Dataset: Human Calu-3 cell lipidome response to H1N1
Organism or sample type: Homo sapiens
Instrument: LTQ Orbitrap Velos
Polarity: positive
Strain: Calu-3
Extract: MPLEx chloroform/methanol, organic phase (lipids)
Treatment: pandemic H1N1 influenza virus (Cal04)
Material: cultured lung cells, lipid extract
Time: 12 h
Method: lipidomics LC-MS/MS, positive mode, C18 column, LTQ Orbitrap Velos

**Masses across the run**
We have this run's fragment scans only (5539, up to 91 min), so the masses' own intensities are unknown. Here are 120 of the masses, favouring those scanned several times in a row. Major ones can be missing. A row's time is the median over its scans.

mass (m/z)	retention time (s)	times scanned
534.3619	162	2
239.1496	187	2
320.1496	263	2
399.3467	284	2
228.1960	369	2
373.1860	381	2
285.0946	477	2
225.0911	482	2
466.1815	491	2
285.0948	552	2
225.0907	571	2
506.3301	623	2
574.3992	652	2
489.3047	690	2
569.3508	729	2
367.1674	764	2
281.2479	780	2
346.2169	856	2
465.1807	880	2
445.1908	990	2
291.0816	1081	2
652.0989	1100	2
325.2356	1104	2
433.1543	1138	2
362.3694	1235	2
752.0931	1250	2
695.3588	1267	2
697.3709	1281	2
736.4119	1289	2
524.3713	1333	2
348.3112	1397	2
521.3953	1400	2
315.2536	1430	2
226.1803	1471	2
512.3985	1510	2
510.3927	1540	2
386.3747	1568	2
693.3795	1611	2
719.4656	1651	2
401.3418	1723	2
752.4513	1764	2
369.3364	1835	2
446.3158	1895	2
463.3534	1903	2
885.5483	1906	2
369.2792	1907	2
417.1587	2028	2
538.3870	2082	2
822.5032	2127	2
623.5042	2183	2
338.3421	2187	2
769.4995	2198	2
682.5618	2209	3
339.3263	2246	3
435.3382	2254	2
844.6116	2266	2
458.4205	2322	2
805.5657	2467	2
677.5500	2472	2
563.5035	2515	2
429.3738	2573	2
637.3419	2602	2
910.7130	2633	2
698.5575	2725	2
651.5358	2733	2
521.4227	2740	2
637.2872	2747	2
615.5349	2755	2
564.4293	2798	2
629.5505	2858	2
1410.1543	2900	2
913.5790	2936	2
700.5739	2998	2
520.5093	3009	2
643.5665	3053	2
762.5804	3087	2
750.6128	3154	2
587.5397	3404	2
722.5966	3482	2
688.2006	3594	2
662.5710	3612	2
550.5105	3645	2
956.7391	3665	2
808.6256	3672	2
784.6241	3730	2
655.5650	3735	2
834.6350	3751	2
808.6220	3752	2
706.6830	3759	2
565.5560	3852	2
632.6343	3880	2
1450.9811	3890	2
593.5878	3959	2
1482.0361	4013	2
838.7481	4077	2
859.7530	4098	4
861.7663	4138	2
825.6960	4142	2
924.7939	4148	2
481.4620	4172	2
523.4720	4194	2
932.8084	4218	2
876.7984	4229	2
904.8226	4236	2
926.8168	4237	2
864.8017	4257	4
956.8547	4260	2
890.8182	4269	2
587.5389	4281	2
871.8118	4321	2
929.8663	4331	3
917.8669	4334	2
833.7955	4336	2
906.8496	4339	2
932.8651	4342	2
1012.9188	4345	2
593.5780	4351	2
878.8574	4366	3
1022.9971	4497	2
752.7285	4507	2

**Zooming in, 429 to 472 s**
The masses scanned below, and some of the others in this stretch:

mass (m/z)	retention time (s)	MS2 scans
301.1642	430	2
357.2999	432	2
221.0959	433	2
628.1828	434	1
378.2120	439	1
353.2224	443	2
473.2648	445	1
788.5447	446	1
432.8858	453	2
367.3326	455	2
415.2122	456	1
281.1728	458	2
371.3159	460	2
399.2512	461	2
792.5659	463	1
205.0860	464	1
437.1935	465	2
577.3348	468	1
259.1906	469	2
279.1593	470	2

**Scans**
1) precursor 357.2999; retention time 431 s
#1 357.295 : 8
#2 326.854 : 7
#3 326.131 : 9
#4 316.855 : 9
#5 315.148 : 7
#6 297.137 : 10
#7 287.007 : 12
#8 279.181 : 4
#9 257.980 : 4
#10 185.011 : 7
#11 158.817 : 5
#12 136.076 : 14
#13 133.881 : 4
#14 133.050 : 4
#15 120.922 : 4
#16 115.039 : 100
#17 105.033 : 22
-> Likely formula C21H40O4 ([M+H]+, ion C21H41O4+). (p = 0.90) Likely class: Fatty Acyls. This scan alone may not settle the call.

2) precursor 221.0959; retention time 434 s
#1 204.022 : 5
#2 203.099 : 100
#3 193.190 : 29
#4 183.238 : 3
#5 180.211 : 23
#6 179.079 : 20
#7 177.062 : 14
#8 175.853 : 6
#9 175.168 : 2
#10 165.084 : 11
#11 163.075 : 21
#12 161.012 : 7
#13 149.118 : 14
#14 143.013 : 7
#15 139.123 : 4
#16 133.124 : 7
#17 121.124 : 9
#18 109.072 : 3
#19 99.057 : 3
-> Ion formula C16H13O+; adduct and structure open. This scan alone may not settle the call. Some main peaks are unassigned, so the spectrum may be mixed.

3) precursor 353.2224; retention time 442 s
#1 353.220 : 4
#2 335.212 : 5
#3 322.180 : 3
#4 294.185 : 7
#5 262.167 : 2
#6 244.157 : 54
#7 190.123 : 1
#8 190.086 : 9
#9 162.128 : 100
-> Peaks explained: 335.212 C22H27N2O+, 294.185 C20H24NO+, 190.086 C11H12NO2+, 162.128 C11H16N+. Ion formula C22H29N2O2+; adduct and structure open. (p = 1.00) Likely class: Oxazinanes.

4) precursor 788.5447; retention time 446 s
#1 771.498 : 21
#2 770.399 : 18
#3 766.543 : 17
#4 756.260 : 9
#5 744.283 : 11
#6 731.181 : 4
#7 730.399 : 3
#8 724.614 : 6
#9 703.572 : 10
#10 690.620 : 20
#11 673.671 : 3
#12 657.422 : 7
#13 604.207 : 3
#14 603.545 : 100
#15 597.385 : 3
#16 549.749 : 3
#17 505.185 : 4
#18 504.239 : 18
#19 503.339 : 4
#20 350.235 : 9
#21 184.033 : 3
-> Likely formula C42H78NO10P ([M+H]+, ion C42H79NO10P+). (p = 1.00) Likely class: Glycerophospholipids.

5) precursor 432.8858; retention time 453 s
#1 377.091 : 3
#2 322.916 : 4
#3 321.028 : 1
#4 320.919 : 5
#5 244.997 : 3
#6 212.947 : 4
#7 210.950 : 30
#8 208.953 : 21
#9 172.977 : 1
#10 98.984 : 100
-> Reads as inorganic or metal-containing ion. (p = 0.80)

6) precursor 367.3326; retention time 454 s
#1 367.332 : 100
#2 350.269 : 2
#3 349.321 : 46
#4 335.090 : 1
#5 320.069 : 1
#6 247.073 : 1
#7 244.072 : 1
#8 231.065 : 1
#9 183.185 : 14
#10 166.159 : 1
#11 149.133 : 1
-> [M+H]+ of C22H42N2O2, probably 1,13-diazacyclotetracosane-2,14-dione, O=C1CCCCCCCCCCNC(=O)CCCCCCCCCCN1. (p = 0.75).
Ranked candidates for C22H42N2O2 [M+H]+: 1,13-diazacyclotetracosane-2,14-dione, O=C1CCCCCCCCCCNC(=O)CCCCCCCCCCN1: 75%; none of these: 25%

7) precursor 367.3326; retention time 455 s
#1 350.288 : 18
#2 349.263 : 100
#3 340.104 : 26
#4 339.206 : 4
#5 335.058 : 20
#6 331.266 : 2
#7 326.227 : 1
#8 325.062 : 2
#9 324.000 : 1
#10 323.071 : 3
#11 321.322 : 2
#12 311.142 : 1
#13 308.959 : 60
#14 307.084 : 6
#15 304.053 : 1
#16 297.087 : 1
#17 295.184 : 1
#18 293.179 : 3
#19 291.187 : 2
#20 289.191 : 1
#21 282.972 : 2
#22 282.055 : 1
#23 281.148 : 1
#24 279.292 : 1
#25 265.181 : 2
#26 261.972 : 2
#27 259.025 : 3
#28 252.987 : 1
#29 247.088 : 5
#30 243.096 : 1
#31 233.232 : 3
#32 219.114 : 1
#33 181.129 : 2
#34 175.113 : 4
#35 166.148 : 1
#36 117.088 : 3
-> Ion formula C22H43N2O2+; adduct and structure open. This scan alone may not settle the call. Some main peaks are unassigned, so the spectrum may be mixed.

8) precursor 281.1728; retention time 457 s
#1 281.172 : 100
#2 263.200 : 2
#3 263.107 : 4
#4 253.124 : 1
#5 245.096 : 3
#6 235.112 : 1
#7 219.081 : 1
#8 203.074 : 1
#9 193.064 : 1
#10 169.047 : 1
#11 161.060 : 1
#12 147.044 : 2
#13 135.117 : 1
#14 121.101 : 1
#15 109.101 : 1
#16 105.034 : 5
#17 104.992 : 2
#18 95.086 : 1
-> Ion formula probably C14H26NaO4+. This spectrum alone may not be enough to confirm it.

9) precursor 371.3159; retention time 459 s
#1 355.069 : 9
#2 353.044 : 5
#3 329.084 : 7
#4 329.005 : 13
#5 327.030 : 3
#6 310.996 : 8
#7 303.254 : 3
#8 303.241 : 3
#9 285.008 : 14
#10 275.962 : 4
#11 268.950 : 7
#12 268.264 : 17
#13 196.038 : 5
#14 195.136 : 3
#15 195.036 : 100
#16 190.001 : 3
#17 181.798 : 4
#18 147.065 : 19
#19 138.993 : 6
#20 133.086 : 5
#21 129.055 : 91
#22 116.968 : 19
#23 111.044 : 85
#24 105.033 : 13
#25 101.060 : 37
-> Ion formula C22H43O4+; adduct and structure open. (p = 0.98) Likely class: Fatty Acyls.

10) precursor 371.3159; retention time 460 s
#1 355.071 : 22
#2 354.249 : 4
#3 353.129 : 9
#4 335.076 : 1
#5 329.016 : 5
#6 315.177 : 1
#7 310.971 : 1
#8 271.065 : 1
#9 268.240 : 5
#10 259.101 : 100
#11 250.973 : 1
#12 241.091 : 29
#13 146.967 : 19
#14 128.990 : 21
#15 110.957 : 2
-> Ion formula C22H43O4+; adduct and structure open. This scan alone may not settle the call. Some main peaks are unassigned, so the spectrum may be mixed.

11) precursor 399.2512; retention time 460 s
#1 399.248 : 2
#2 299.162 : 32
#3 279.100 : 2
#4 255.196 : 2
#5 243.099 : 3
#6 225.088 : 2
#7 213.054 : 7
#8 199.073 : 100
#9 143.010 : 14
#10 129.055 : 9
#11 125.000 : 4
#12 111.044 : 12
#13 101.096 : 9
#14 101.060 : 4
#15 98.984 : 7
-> Assigned ions: 299.162 C12H28O6P+, 199.073 C6H16O5P+, 143.010 C2H8O5P+. Formula C18H39O7P, ion [M+H]+. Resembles Tri(butoxyethyl)phosphate (CCCCOCCOP(=O)(OCCOCCCC)OCCOCCCC) but not peak for peak; possibly an isomer.

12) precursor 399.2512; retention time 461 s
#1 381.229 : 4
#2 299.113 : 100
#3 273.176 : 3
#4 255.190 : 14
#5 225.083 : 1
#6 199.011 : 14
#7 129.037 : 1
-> Ion formula C18H40O7P+; adduct and structure open. This scan alone may not settle the call. Some main peaks are unassigned, so the spectrum may be mixed.

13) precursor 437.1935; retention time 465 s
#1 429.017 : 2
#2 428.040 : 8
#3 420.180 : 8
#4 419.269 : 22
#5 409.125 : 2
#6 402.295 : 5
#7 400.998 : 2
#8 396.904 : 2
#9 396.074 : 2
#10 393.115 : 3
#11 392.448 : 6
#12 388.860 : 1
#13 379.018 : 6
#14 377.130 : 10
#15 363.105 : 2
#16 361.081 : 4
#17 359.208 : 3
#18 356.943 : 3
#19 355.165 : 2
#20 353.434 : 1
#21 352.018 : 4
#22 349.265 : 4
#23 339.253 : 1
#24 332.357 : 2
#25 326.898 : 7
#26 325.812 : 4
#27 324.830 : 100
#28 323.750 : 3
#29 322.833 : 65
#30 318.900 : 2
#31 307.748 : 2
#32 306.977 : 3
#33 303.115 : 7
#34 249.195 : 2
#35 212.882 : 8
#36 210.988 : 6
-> Ion formula probably C24H30NaO6+. Some main peaks are unassigned, so the spectrum may be mixed.

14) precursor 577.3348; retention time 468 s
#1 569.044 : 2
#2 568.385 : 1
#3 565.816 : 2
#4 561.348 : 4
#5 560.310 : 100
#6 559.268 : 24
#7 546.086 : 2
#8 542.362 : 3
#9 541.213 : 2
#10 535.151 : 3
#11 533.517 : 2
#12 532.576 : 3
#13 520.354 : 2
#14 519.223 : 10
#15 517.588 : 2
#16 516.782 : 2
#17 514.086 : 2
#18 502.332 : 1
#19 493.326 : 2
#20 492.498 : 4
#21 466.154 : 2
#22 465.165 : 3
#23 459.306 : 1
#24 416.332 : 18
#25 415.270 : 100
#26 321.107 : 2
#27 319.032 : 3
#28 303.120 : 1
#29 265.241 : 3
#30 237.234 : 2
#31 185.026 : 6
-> Ion formula C30H50NaO9+; adduct and structure open. This scan alone may not settle the call.

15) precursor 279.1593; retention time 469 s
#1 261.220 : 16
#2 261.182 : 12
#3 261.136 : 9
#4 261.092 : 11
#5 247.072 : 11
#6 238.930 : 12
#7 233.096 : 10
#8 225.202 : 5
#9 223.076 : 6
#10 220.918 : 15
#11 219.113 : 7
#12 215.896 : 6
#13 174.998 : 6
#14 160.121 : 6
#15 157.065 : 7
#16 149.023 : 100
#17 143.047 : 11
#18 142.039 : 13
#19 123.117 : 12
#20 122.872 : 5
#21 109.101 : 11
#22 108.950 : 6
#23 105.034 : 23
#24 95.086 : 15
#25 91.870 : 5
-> Likely formula C16H22O4 ([M+H]+, ion C16H23O4+). (p = 0.85).
Ranked candidates for C16H22O4 [M+H]+: Octyl hydrogen phthalate, CCCCCCCCOC(=O)c1ccccc1C(=O)O: 7%; Diisobutyl phthalate, CC(C)COC(=O)c1ccccc1C(=O)OCC(C)C: 3%; none of these: 90%

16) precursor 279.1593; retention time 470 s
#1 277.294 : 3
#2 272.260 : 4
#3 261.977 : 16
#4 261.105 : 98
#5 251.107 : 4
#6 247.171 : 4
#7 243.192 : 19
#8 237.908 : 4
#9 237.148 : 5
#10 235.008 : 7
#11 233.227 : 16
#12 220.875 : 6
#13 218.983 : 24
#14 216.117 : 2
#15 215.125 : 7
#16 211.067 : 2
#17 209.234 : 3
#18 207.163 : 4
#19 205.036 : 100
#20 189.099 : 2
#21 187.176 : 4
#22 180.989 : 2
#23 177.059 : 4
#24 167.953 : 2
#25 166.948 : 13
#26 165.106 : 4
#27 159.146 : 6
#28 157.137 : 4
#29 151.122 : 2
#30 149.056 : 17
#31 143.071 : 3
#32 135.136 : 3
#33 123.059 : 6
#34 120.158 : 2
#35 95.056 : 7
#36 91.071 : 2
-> Ion formula C16H23O4+; adduct and structure open. This scan alone may not settle the call. Some main peaks are unassigned, so the spectrum may be mixed.

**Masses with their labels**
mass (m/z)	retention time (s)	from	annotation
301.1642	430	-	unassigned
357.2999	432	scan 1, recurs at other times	probably C21H40O4 [M+H]+ (perhaps background, or a peak's tail)
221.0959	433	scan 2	probably C16H13O+ (the spectrum may be mixed)
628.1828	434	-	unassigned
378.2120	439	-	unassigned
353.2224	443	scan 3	C22H29N2O2+
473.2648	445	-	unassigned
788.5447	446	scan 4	probably C42H78NO10P [M+H]+
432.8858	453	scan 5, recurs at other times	probably an inorganic or metal-containing ion (perhaps background, or a peak's tail)
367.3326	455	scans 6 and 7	likely 1,13-diazacyclotetracosane-2,14-dione, C22H42N2O2 [M+H]+, usually a lab contaminant
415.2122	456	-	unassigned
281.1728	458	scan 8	tentatively C14H26NaO4+
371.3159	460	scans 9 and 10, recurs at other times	C22H43O4+ (perhaps background, or a peak's tail)
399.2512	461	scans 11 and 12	tentatively Tri(butoxyethyl)phosphate or an isomer, C18H39O7P [M+H]+, usually a lab contaminant
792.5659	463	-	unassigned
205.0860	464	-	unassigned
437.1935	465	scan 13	tentatively C24H30NaO6+ (the spectrum may be mixed)
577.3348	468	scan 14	probably C30H50NaO9+
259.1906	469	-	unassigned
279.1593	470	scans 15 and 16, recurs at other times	probably C16H22O4 [M+H]+ (perhaps background, or a peak's tail)